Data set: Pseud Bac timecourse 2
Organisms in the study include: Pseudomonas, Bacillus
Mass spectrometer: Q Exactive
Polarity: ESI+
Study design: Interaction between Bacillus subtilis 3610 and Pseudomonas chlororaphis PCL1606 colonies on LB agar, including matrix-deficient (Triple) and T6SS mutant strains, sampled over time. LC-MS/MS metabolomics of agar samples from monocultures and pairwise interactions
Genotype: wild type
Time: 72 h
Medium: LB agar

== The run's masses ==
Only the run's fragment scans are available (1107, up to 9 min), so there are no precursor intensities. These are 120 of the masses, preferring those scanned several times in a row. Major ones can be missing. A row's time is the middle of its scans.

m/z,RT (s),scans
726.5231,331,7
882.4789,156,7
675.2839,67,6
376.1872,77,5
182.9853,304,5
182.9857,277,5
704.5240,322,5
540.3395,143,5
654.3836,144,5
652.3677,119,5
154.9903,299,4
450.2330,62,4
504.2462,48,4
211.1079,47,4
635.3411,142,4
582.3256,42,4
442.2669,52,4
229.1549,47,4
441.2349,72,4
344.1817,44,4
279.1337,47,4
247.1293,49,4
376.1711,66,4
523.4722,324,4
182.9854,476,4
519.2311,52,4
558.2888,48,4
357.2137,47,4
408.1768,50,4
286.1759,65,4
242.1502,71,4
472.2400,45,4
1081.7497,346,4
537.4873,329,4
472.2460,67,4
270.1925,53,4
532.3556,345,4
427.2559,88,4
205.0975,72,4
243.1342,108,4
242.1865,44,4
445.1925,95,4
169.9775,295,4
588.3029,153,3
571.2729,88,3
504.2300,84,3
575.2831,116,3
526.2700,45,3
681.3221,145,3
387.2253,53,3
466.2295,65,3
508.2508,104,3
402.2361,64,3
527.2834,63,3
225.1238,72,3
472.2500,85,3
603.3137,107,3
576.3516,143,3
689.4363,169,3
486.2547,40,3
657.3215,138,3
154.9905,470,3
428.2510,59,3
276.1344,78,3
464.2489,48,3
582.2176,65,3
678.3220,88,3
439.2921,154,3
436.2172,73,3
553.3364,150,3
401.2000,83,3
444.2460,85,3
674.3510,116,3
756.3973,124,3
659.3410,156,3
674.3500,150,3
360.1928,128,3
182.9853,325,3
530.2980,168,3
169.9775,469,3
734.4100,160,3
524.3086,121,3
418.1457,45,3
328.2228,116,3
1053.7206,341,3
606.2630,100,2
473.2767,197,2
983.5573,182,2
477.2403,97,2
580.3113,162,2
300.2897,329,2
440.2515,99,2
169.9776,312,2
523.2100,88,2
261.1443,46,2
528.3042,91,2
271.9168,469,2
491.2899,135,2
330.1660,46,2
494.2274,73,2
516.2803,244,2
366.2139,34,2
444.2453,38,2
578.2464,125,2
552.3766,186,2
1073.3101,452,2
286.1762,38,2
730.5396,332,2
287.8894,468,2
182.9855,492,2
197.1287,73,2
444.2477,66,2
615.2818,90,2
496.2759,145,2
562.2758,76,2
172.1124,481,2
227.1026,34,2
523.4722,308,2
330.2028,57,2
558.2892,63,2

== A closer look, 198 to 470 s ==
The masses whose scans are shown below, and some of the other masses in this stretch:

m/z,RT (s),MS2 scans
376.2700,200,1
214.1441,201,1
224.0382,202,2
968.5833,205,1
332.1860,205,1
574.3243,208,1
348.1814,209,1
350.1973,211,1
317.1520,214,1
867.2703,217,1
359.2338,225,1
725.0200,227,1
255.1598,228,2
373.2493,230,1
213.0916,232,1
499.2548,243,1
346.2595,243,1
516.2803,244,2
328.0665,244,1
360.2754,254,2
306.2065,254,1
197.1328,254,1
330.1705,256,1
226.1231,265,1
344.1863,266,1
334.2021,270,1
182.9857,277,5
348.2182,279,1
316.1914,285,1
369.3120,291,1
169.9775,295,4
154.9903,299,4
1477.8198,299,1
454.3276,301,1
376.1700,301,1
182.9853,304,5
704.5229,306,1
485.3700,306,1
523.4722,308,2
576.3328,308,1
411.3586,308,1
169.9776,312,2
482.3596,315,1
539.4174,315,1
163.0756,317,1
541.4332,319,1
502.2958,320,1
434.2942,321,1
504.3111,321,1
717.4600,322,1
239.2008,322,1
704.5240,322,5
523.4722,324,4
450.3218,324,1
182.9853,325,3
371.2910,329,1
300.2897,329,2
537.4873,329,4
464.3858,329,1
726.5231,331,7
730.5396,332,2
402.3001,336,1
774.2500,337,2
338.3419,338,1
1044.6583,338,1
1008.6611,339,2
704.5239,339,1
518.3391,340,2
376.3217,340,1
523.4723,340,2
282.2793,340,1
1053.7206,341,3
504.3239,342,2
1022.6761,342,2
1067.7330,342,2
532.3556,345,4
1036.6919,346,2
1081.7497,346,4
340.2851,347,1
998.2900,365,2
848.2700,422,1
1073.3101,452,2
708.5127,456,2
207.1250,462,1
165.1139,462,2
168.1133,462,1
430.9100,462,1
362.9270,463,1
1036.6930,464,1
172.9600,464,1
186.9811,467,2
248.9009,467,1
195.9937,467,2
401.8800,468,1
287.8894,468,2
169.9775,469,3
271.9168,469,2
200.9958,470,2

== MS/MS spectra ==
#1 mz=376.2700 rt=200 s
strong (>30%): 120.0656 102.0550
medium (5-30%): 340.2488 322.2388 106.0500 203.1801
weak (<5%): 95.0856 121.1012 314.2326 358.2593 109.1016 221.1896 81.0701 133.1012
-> C19H38NO6+; most likely C19H37NO6 as [M+H]+. No structure assigned.
Peaks:
  102.0550 C4H8NO2+
  106.0500 C3H8NO3+
  120.0656 C4H10NO3+
  203.1801 C15H23+
  322.2388 C19H32NO3+
  340.2488 C19H34NO4+

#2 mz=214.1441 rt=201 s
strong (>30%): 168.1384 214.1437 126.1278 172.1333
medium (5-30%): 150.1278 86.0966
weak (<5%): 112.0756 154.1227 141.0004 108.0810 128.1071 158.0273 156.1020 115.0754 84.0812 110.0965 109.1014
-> C11H20NO3+; most likely C11H19NO3 as [M+H]+. No structure assigned. Likely class: Carboxylic acids and derivatives.
Chance of each structure for C11H19NO3 [M+H]+:
  0.30 4-methyl-2-[[(Z)-4-oxopent-2-en-2-yl]amino]pentanoic acid, CC(=O)C=C(C)NC(CC(C)C)C(=O)O
  0.03 CCC(C)C(NC(C)=CC(C)=O)C(=O)O (in silico)
  0.67 other
Peaks:
  86.0966 C5H12N+
  126.1278 C8H16N+
  150.1278 C10H16N+
  168.1384 C10H18NO+
  172.1333 C9H18NO2+
  214.1437 C11H20NO3+ (precursor)

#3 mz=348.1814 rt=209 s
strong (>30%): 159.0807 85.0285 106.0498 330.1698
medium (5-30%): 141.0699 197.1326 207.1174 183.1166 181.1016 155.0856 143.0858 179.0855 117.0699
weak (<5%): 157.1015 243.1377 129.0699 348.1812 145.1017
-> C19H26NO5+; most likely C19H25NO5 as [M+H]+. No structure assigned.
Peaks:
  85.0285 C4H5O2+
  106.0498 C3H8NO3+
  117.0699 C9H9+
  129.0699 C10H9+
  141.0699 C11H9+
  143.0858 C11H11+
  155.0856 C12H11+
  157.1015 C12H13+
  159.0807 C11H11O+
  179.0855 C14H11+
  181.1016 C14H13+
  183.1166 C14H15+
  197.1326 C15H17+
  207.1174 C16H15+
  243.1377 C16H19O2+
  330.1698 C19H24NO4+
  348.1812 C19H26NO5+ (precursor)

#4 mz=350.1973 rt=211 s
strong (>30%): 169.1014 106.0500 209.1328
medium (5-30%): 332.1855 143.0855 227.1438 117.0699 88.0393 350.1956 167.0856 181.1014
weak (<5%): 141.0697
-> Best ion formula, uncertain: C19H28NO5+.
Peaks:
  88.0393 C3H6NO2+
  106.0500 C3H8NO3+
  117.0699 C9H9+
  143.0855 C11H11+
  167.0856 C13H11+
  169.1014 C13H13+
  181.1014 C14H13+
  209.1328 C16H17+
  227.1438 C16H19O+
  332.1855 C19H26NO4+
  350.1956 C19H28NO5+ (precursor)

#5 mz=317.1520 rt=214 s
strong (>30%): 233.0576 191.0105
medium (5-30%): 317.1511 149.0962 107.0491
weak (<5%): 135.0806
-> C15H26O5P+; most likely C15H25O5P as [M+H]+. No structure assigned.
Peaks:
  107.0491 C7H7O+
  135.0806 C9H11O+
  149.0962 C10H13O+
  191.0105 C6H8O5P+
  233.0576 C9H14O5P+
  317.1511 C15H26O5P+ (precursor)

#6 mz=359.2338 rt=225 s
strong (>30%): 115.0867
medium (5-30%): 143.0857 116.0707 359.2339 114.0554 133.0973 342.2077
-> C21H31N2O3+; most likely C21H30N2O3 as [M+H]+. No structure assigned. Likely class: Carboxylic acids and derivatives.
Peaks:
  114.0554 C5H8NO2+
  115.0867 C5H11N2O+
  116.0707 C5H10NO2+
  133.0973 C5H13N2O2+
  143.0857 C11H11+
  342.2077 C21H28NO3+
  359.2339 C21H31N2O3+ (precursor)

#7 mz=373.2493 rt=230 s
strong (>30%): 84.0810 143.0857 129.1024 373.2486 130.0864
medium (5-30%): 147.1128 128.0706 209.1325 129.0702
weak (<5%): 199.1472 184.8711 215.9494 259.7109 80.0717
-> C22H33N2O3+; most likely C22H32N2O3 as [M+H]+. No structure assigned. Likely class: Carboxylic acids and derivatives.
Peaks:
  84.0810 C5H10N+
  128.0706 C6H10NO2+
  129.0702 C10H9+
  129.1024 C6H13N2O+
  130.0864 C6H12NO2+
  143.0857 C11H11+
  147.1128 C6H15N2O2+
  209.1325 C16H17+
  373.2486 C22H33N2O3+ (precursor)

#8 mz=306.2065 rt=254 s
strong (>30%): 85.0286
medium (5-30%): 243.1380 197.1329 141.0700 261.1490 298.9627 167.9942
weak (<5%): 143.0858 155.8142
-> Best formula C18H27NO3 as [M+H]+; not identified further.
Peaks:
  85.0286 C4H5O2+
  141.0700 C11H9+
  143.0858 C11H11+
  197.1329 C15H17+
  243.1380 C16H19O2+
  261.1490 C16H21O3+

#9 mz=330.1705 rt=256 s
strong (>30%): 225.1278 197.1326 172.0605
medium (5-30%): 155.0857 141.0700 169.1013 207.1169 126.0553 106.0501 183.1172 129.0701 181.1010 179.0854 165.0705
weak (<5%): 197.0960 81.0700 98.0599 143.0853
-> Composition C19H24NO4+; not identified further.
Peaks:
  106.0501 C3H8NO3+
  126.0553 C6H8NO2+
  129.0701 C10H9+
  141.0700 C11H9+
  155.0857 C12H11+
  165.0705 C13H9+
  169.1013 C13H13+
  172.0605 C7H10NO4+
  179.0854 C14H11+
  181.1010 C14H13+
  183.1172 C14H15+
  197.1326 C15H17+
  207.1169 C16H15+
  225.1278 C16H17O+

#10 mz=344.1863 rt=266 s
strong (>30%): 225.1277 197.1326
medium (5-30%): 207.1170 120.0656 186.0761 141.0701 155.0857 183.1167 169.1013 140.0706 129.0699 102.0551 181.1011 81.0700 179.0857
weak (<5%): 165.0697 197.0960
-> Best ion formula, uncertain: C20H26NO4+.
Peaks:
  81.0700 C6H9+
  102.0551 C4H8NO2+
  120.0656 C4H10NO3+
  129.0699 C10H9+
  140.0706 C7H10NO2+
  141.0701 C11H9+
  155.0857 C12H11+
  165.0697 C13H9+
  169.1013 C13H13+
  179.0857 C14H11+
  181.1011 C14H13+
  183.1167 C14H15+
  186.0761 C8H12NO4+
  197.1326 C15H17+
  207.1170 C16H15+
  225.1277 C16H17O+

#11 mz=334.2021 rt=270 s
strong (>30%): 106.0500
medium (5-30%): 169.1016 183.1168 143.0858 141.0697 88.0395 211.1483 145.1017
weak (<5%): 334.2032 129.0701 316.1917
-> C19H28NO4+; most likely C19H27NO4 as [M+H]+. No structure assigned. Likely class: Carboxylic acids and derivatives.
Peaks:
  88.0395 C3H6NO2+
  106.0500 C3H8NO3+
  141.0697 C11H9+
  143.0858 C11H11+
  145.1017 C11H13+
  169.1016 C13H13+
  183.1168 C14H15+
  211.1483 C16H19+
  334.2032 C19H28NO4+ (precursor)

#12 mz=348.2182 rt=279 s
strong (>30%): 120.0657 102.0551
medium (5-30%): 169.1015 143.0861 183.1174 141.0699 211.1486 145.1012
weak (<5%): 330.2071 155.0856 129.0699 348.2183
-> C20H30NO4+; most likely C20H29NO4 as [M+H]+. No structure assigned. Likely class: Carboxylic acids and derivatives.
Peaks:
  102.0551 C4H8NO2+
  120.0657 C4H10NO3+
  141.0699 C11H9+
  143.0861 C11H11+
  145.1012 C11H13+
  169.1015 C13H13+
  183.1174 C14H15+
  211.1486 C16H19+
  348.2183 C20H30NO4+ (precursor)

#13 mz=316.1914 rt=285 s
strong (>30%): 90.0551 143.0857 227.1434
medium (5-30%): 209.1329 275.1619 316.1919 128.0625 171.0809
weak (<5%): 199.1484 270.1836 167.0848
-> Composition C19H26NO3+; not identified further. Likely class: Carboxylic acids and derivatives.
Peaks:
  90.0551 C3H8NO2+
  143.0857 C11H11+
  171.0809 C12H11O+
  209.1329 C16H17+
  227.1434 C16H19O+
  316.1919 C19H26NO3+ (precursor)

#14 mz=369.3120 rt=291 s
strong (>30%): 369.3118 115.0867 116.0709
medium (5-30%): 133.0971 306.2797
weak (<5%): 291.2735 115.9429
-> Composition C21H41N2O3+; not identified further.
Peaks:
  115.0867 C5H11N2O+
  116.0709 C5H10NO2+
  133.0971 C5H13N2O2+
  306.2797 C20H36NO+
  369.3118 C21H41N2O3+ (precursor)

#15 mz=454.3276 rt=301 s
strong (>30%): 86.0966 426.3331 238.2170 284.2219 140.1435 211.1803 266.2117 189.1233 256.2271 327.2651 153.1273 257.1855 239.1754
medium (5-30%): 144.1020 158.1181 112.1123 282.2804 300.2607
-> C24H44N3O5+; most likely C24H43N3O5 as [M+H]+. No structure assigned. Likely class: Peptidomimetics.
Peaks:
  86.0966 C5H12N+
  112.1123 C7H14N+
  140.1435 C9H18N+
  144.1020 C7H14NO2+
  153.1273 C10H17O+
  158.1181 C8H16NO2+
  189.1233 C8H17N2O3+
  211.1803 C12H23N2O+
  238.2170 C15H28NO+
  239.1754 C13H23N2O2+
  256.2271 C15H30NO2+
  257.1855 C13H25N2O3+
  266.2117 C16H28NO2+
  282.2804 C18H36NO+
  284.2219 C16H30NO3+
  327.2651 C18H35N2O3+
  426.3331 C23H44N3O4+

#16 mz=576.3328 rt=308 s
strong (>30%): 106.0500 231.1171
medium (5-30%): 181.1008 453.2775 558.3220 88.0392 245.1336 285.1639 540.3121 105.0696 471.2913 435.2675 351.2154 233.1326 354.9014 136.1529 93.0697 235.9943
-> Ranked ion formulas (unconfirmed): C35H46NO6+ 0.81. If C35H46NO6+: peaks explained: 558.3220 C35H44NO5+, 540.3121 C35H42NO4+, 471.2913 C32H39O3+, 453.2775 C32H37O2+, 435.2675 C32H35O+, 351.2154 C20H31O5+, 285.1639 C22H21+, 245.1336 C19H17+, 233.1326 C18H17+, 231.1171 C18H15+, 181.1008 C14H13+, 106.0500 C3H8NO3+, 105.0696 C8H9+, 93.0697 C7H9+, 88.0392 C3H6NO2+. Neutral losses: H2O to 558.3220.

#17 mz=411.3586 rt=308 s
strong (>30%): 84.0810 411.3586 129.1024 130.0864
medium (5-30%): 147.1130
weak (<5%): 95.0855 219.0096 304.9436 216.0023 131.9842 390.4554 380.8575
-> C24H47N2O3+; most likely C24H46N2O3 as [M+H]+. No structure assigned. Likely class: Carboxylic acids and derivatives.
Peaks:
  84.0810 C5H10N+
  95.0855 C7H11+
  129.1024 C6H13N2O+
  130.0864 C6H12NO2+
  147.1130 C6H15N2O2+
  411.3586 C24H47N2O3+ (precursor)

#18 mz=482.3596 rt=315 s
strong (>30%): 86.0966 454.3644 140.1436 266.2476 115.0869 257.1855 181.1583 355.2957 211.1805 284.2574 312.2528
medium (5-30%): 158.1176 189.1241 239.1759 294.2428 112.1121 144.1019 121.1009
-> C26H48N3O5+; most likely C26H47N3O5 as [M+H]+. No structure assigned.
Peaks:
  86.0966 C5H12N+
  112.1121 C7H14N+
  115.0869 C5H11N2O+
  121.1009 C9H13+
  140.1436 C9H18N+
  144.1019 C7H14NO2+
  158.1176 C8H16NO2+
  181.1583 C12H21O+
  189.1241 C8H17N2O3+
  211.1805 C12H23N2O+
  239.1759 C13H23N2O2+
  257.1855 C13H25N2O3+
  266.2476 C17H32NO+
  284.2574 C17H34NO2+
  294.2428 C18H32NO2+
  312.2528 C18H34NO3+
  355.2957 C20H39N2O3+
  454.3644 C25H48N3O4+

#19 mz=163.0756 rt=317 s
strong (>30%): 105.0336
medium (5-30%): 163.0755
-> C10H11O2+; most likely C10H10O2 as [M+H]+. No structure assigned.
Chance of each structure for C10H10O2 [M+H]+:
  0.37 Allyl benzoate, C=CCOC(=O)c1ccccc1
  0.19 Benzoylacetone, CC(=O)CC(=O)c1ccccc1
  0.14 1-(7-methoxycyclohepta-1,3,4,6-tetraen-1-yl)ethanone, COC1=CC=C=CC=C1C(C)=O
  0.30 other
Peaks:
  105.0336 C7H5O+
  163.0755 C10H11O2+ (precursor)

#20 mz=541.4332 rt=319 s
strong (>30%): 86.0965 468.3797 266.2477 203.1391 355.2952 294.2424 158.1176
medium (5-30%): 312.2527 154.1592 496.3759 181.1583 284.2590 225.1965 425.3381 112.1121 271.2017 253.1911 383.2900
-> C29H57N4O5+; most likely C29H53N3O5 as [M+NH4]+. No structure assigned. Likely class: Peptidomimetics.
Peaks:
  86.0965 C5H12N+
  112.1121 C7H14N+
  154.1592 C10H20N+
  158.1176 C8H16NO2+
  181.1583 C12H21O+
  203.1391 C9H19N2O3+
  225.1965 C13H25N2O+
  253.1911 C14H25N2O2+
  266.2477 C17H32NO+
  271.2017 C14H27N2O3+
  284.2590 C17H34NO2+
  294.2424 C18H32NO2+
  312.2527 C18H34NO3+
  355.2952 C20H39N2O3+
  383.2900 C21H39N2O4+
  425.3381 C24H45N2O4+
  468.3797 C26H50N3O4+
  496.3759 C27H50N3O5+

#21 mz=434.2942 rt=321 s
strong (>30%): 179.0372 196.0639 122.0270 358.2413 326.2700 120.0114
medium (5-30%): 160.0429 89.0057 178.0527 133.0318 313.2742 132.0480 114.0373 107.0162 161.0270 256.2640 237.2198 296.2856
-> C22H44NO5S+; most likely C22H43NO5S as [M+H]+. No structure assigned. Likely class: Carboxylic acids and derivatives.
Chance of each structure for C22H43NO5S [M+H]+:
  0.50 CCCCCCCCCCCCCCCC(=O)NC(CSCC(O)CO)C(=O)O
  0.09 CCCCCCCCCCCCCCCC(=O)NC(CSC(CO)CO)C(=O)O
  0.41 other
Peaks:
  89.0057 C3H5OS+
  107.0162 C3H7O2S+
  114.0373 C5H8NS+
  120.0114 C3H6NO2S+
  122.0270 C3H8NO2S+
  132.0480 C5H10NOS+
  133.0318 C5H9O2S+
  160.0429 C6H10NO2S+
  161.0270 C6H9O3S+
  178.0527 C6H12NO3S+
  179.0372 C6H11O4S+
  196.0639 C6H14NO4S+
  256.2640 C16H34NO+
  313.2742 C19H37O3+
  326.2700 C19H36NO3+
  358.2413 C19H36NO3S+

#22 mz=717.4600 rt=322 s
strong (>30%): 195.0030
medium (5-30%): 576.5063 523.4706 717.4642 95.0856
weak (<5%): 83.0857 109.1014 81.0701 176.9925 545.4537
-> Ranked ion formulas (unconfirmed): C36H72NaO8P2+ 0.27. Fragments with one fitting formula: 95.0856 C7H11+.

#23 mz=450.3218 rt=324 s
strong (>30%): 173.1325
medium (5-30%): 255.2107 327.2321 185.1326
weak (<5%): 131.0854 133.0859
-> Likely CC(C)c1ccc2c(c1)CCC1C(C)(C(=O)OCCOCCOCCO)CCCC21C (C26H40O5, [M+NH4]+). Likely class: Prenol lipids.
Chance of each structure for C26H40O5 [M+NH4]+:
  0.75 CC(C)c1ccc2c(c1)CCC1C(C)(C(=O)OCCOCCOCCO)CCCC21C
  0.25 other
Peaks:
  173.1325 C13H17+
  185.1326 C14H17+
  255.2107 C19H27+ from *C1(C)CCCC2(C)c3ccc(C(C)C)cc3CCC12

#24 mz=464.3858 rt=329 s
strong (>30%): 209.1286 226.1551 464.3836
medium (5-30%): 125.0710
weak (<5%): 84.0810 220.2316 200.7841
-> Composition C27H50N3O3+; not identified further.
Peaks:
  84.0810 C5H10N+
  125.0710 C6H9N2O+
  209.1286 C11H17N2O2+
  226.1551 C11H20N3O2+
  464.3836 C27H50N3O3+ (precursor)

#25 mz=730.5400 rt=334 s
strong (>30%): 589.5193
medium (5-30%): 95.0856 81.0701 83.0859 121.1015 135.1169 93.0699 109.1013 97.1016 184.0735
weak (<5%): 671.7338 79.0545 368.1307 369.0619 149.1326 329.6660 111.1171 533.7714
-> Composition C40H77NO8P+; not identified further.
Peaks:
  79.0545 C6H7+
  81.0701 C6H9+
  83.0859 C6H11+
  93.0699 C7H9+
  95.0856 C7H11+
  97.1016 C7H13+
  109.1013 C8H13+
  121.1015 C9H13+
  135.1169 C10H15+
  149.1326 C11H17+
  184.0735 C5H15NO4P+
  589.5193 C38H69O4+

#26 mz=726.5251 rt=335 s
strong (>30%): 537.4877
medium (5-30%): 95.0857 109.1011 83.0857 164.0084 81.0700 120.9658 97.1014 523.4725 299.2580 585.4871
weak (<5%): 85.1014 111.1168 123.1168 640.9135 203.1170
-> Fragments are those of a phosphatidylglycerol (or its isomer BMP). Mass fits PG 31:0, C37H73O10P, as [M+NH4]+.
Peaks:
  81.0700 C6H9+
  83.0857 C6H11+
  95.0857 C7H11+
  97.1014 C7H13+
  109.1011 C8H13+
  299.2580 C18H35O3+
  523.4725 C33H63O4+
  537.4877 C34H65O4+

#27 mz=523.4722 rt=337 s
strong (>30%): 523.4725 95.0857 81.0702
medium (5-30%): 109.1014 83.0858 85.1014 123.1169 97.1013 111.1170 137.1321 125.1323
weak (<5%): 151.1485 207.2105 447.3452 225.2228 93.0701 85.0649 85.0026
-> Best ion formula, uncertain: C33H63O4+.
Peaks:
  81.0702 C6H9+
  83.0858 C6H11+
  85.1014 C6H13+
  95.0857 C7H11+
  97.1013 C7H13+
  109.1014 C8H13+
  111.1170 C8H15+
  123.1169 C9H15+
  125.1323 C9H17+
  137.1321 C10H17+
  151.1485 C11H19+
  207.2105 C15H27+
  523.4725 C33H63O4+ (precursor)

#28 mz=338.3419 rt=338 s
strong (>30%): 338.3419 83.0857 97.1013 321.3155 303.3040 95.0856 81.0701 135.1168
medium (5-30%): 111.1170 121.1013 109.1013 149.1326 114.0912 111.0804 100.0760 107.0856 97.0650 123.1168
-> C22H44NO+; most likely C22H43NO as [M+H]+. No structure assigned. Likely class: Fatty Acyls.
Peaks:
  81.0701 C6H9+
  83.0857 C6H11+
  95.0856 C7H11+
  97.0650 C6H9O+
  97.1013 C7H13+
  100.0760 C5H10NO+
  107.0856 C8H11+
  109.1013 C8H13+
  111.0804 C7H11O+
  111.1170 C8H15+
  114.0912 C6H12NO+
  121.1013 C9H13+
  123.1168 C9H15+
  135.1168 C10H15+
  149.1326 C11H17+
  303.3040 C22H39+
  321.3155 C22H41O+
  338.3419 C22H44NO+ (precursor)

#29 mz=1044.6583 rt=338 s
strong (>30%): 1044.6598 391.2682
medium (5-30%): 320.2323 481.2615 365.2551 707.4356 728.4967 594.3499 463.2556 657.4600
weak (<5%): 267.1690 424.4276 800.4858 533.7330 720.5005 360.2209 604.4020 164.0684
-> Formula C52H91N7O13, ion [M+Na]+. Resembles Surfactin B (CC(C)CCCCCCCCC1CC(=O)NC(CCC(=O)O)C(=O)NC(CC(C)C)C(=O)NC(CC(C)C)C(=O)NC(C(C)C)C(=O)NC(CC(=O)O)C(=O)NC(CC(C)C)C(=O)NC(CC(C)C)C(=O)O1) but not peak for peak; possibly an isomer. Chain isomers are possible. Belongs to Organic acids and derivatives / Peptidomimetics.

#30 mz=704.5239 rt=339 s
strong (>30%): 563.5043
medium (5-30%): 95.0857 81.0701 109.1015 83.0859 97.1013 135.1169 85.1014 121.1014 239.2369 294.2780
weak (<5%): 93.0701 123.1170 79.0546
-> phosphatidylethanolamine; PE 33:1; C38H74NO8P; [M+H]+.
Peaks:
  81.0701 C6H9+
  83.0859 C6H11+
  85.1014 C6H13+
  95.0857 C7H11+
  97.1013 C7H13+
  109.1015 C8H13+
  121.1014 C9H13+
  135.1169 C10H15+
  239.2369 C16H31O+
  294.2780 C19H36NO+
  563.5043 C36H67O4+

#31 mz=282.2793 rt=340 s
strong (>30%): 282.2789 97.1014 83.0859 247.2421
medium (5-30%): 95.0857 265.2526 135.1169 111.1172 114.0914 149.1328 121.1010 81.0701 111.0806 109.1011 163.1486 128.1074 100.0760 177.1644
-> Composition C18H36NO+; not identified further. Likely class: Fatty Acyls. May be an in-source fragment.
Peaks:
  81.0701 C6H9+
  83.0859 C6H11+
  95.0857 C7H11+
  97.1014 C7H13+
  100.0760 C5H10NO+
  109.1011 C8H13+
  111.0806 C7H11O+
  111.1172 C8H15+
  114.0914 C6H12NO+
  121.1010 C9H13+
  128.1074 C7H14NO+
  135.1169 C10H15+
  149.1328 C11H17+
  247.2421 C18H31+
  265.2526 C18H33O+
  282.2789 C18H36NO+ (precursor)

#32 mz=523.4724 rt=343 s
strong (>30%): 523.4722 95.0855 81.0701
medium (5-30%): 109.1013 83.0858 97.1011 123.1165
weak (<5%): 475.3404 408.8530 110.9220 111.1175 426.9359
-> Best ion formula, uncertain: C33H63O4+.
Peaks:
  81.0701 C6H9+
  83.0858 C6H11+
  95.0855 C7H11+
  97.1011 C7H13+
  109.1013 C8H13+
  111.1175 C8H15+
  123.1165 C9H15+
  523.4722 C33H63O4+ (precursor)

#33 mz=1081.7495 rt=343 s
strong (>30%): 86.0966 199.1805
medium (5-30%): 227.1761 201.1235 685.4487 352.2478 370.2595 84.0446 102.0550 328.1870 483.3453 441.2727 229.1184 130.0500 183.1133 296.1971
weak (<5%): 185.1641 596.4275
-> C55H101N8O13+; most likely C55H97N7O13 as [M+NH4]+. No structure assigned. Likely class: Peptidomimetics.
Peaks:
  84.0446 C4H6NO+
  86.0966 C5H12N+
  102.0550 C4H8NO2+
  130.0500 C5H8NO3+
  183.1133 C9H15N2O2+
  185.1641 C10H21N2O+
  199.1805 C11H23N2O+
  201.1235 C9H17N2O3+
  227.1761 C12H23N2O2+
  229.1184 C10H17N2O4+
  296.1971 C15H26N3O3+
  352.2478 C20H34NO4+

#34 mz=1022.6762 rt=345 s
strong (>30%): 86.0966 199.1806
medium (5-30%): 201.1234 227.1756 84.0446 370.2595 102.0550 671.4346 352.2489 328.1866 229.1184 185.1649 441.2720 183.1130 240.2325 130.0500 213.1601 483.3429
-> Appears at about the same time as scan 29, and together they fit one molecule, C52H91N7O13, as [M+Na]+ there and [M+H]+ here. The ion is then C52H92N7O13+.
Chance of each structure for C52H91N7O13 [M+H]+:
  0.44 CC(C)CCCCCCCCCC1CC(=O)NC(CCC(=O)O)C(=O)NC(CC(C)C)C(=O)NC(CC(C)C)C(=O)NC(C(C)C)C(=O)NC(CC(=O)O)C(=O)NC(CC(C)C)C(=O)NC(C(C)C)C(=O)O1
  0.12 CCC(C)CCCCCCCCC1CC(=O)NC(CCC(=O)O)C(=O)NC(CC(C)C)C(=O)NC(CC(C)C)C(=O)NC(C(C)C)C(=O)NC(CC(=O)O)C(=O)NC(CC(C)C)C(=O)NC(C(C)C)C(=O)O1
  0.04 CCCCCCCCCCCCCC1OC(=O)C(CC(C)C)NC(=O)C(CC(C)C)NC(=O)C(CC(=O)O)NC(=O)C(C(C)C)NC(=O)C(CC(C)C)NC(=O)C(C(C)C)NC(=O)C(CCC(=O)O)NC1=O
  0.40 other
Peaks:
  84.0446 C4H6NO+
  86.0966 C5H12N+
  102.0550 C4H8NO2+
  130.0500 C5H8NO3+
  183.1130 C9H15N2O2+
  185.1649 C10H21N2O+
  199.1806 C11H23N2O+
  201.1234 C9H17N2O3+
  213.1601 C11H21N2O2+
  227.1756 C12H23N2O2+
  229.1184 C10H17N2O4+
  240.2325 C15H30NO+
  441.2720 C21H37N4O6+

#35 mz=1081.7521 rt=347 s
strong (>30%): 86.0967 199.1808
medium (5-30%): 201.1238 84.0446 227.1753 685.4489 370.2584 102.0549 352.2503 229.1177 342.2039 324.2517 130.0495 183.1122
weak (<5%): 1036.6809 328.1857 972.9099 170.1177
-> C55H101N8O13+; most likely C55H97N7O13 as [M+NH4]+. No structure assigned.
Peaks:
  84.0446 C4H6NO+
  86.0967 C5H12N+
  102.0549 C4H8NO2+
  130.0495 C5H8NO3+
  170.1177 C9H16NO2+
  183.1122 C9H15N2O2+
  199.1808 C11H23N2O+
  201.1238 C9H17N2O3+
  227.1753 C12H23N2O2+
  229.1177 C10H17N2O4+
  324.2517 C15H30N7O+
  352.2503 C21H30N5+
  370.2584 C20H36NO5+

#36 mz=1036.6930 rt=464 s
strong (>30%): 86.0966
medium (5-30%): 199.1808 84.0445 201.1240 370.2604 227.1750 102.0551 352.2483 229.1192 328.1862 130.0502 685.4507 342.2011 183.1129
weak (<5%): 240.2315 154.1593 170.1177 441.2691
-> C53H94N7O13+; most likely C53H93N7O13 as [M+H]+. No structure assigned.
Peaks:
  84.0445 C4H6NO+
  86.0966 C5H12N+
  102.0551 C4H8NO2+
  130.0502 C5H8NO3+
  154.1593 C10H20N+
  170.1177 C9H16NO2+
  183.1129 C9H15N2O2+
  199.1808 C11H23N2O+
  201.1240 C9H17N2O3+
  227.1750 C12H23N2O2+
  240.2315 C15H30NO+
  328.1862 C15H26N3O5+

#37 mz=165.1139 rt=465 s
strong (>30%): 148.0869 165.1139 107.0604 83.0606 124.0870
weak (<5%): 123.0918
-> Composition C8H13N4+; not identified further.
Peaks:
  83.0606 C4H7N2+
  107.0604 C6H7N2+
  124.0870 C6H10N3+
  148.0869 C8H10N3+
  165.1139 C8H13N4+ (precursor)

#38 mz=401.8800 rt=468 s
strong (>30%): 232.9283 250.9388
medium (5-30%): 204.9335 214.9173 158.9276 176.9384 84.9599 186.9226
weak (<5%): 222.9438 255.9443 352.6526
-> Reads as inorganic or metal-containing ion.

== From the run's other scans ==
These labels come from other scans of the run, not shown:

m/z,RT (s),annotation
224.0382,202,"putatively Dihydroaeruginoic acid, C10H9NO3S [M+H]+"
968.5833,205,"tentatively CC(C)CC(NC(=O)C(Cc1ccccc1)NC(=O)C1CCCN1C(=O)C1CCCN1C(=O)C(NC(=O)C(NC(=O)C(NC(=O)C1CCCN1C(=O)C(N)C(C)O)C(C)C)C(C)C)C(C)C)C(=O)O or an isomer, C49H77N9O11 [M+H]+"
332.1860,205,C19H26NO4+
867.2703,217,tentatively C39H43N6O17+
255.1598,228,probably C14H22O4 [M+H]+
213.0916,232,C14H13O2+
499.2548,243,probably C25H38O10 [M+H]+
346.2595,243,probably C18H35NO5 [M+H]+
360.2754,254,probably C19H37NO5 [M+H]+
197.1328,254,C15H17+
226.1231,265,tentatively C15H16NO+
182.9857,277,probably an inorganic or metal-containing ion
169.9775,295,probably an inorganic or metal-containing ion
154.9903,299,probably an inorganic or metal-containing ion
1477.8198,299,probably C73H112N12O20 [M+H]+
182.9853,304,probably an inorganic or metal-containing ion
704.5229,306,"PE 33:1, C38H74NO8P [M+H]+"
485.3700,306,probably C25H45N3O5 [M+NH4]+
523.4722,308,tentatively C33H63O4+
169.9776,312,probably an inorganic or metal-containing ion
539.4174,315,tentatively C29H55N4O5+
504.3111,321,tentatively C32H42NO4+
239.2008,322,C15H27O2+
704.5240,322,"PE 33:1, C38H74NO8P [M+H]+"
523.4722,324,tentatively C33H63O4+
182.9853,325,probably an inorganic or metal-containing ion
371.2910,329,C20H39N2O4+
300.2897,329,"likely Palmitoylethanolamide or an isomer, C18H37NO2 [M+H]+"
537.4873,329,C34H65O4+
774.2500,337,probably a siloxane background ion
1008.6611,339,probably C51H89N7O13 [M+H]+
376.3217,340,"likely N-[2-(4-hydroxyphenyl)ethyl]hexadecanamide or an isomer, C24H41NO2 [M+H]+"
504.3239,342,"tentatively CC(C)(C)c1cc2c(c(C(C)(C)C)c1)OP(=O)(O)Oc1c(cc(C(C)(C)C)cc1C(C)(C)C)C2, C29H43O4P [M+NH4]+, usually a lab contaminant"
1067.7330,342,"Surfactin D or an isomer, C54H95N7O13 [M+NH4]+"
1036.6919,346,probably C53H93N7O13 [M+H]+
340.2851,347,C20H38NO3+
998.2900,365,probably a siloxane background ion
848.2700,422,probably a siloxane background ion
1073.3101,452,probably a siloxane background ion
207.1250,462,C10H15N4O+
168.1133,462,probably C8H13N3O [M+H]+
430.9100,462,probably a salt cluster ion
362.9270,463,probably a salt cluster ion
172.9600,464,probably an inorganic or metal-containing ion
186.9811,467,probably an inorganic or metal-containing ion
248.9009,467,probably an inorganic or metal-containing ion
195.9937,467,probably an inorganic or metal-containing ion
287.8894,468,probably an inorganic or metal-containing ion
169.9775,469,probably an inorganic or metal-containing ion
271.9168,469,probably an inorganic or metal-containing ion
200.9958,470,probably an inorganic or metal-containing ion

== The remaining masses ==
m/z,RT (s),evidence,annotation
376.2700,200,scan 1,probably C19H37NO6 [M+H]+
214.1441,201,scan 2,probably C11H19NO3 [M+H]+
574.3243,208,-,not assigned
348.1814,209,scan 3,probably C19H25NO5 [M+H]+
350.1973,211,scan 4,tentatively C19H28NO5+
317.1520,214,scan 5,probably C15H25O5P [M+H]+
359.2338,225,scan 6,probably C21H30N2O3 [M+H]+
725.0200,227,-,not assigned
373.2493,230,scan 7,probably C22H32N2O3 [M+H]+
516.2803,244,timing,probably [M+NH4]+ of the molecule that gives 499.2548 (C25H38O10)
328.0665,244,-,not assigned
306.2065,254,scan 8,probably C18H27NO3 [M+H]+
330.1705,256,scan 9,C19H24NO4+
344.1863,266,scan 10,tentatively C20H26NO4+
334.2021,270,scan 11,probably C19H27NO4 [M+H]+
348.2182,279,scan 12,probably C20H29NO4 [M+H]+
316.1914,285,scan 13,C19H26NO3+
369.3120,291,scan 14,C21H41N2O3+
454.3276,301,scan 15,probably C24H43N3O5 [M+H]+
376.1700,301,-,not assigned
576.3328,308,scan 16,not assigned
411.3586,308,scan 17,probably C24H46N2O3 [M+H]+
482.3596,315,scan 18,probably C26H47N3O5 [M+H]+
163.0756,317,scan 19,probably C10H10O2 [M+H]+
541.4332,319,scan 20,probably C29H53N3O5 [M+NH4]+
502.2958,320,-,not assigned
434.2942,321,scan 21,probably C22H43NO5S [M+H]+
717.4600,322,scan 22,not assigned
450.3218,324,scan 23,"likely CC(C)c1ccc2c(c1)CCC1C(C)(C(=O)OCCOCCOCCO)CCCC21C, C26H40O5 [M+NH4]+, usually a lab contaminant"
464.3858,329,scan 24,C27H50N3O3+
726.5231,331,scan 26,"PG 31:0 or its isomer BMP, C37H73O10P [M+NH4]+"
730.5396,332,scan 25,C40H77NO8P+
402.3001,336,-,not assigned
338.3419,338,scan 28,probably C22H43NO [M+H]+
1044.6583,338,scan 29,"tentatively Surfactin B or an isomer, C52H91N7O13 [M+Na]+"
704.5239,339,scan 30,"PE 33:1, C38H74NO8P [M+H]+"
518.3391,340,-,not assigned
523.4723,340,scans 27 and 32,tentatively C33H63O4+
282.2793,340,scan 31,C18H36NO+
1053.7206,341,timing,probably [M+NH4]+ of the molecule that gives 1036.6919 (C53H93N7O13)
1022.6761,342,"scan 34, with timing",probably [M+H]+ of the molecule that gives 1044.6583 (tentatively Surfactin B or an isomer)
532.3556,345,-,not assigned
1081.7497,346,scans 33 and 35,probably C55H97N7O13 [M+NH4]+
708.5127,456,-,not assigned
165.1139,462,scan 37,C8H13N4+
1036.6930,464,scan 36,probably C53H93N7O13 [M+H]+
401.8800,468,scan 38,probably an inorganic or metal-containing ion

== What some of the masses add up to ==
- At 243 s, 2 masses probably come from one molecule, C25H38O10: 499.2548 [M+H]+ and 516.2803 [M+NH4]+.
- At 338 s, 2 masses probably come from one molecule, tentatively Surfactin B or an isomer (C52H91N7O13): 1044.6583 [M+Na]+ and 1022.6761 [M+H]+.
- At 346 s, 2 masses probably come from one molecule, C53H93N7O13: 1036.6919 [M+H]+ and 1053.7206 [M+NH4]+.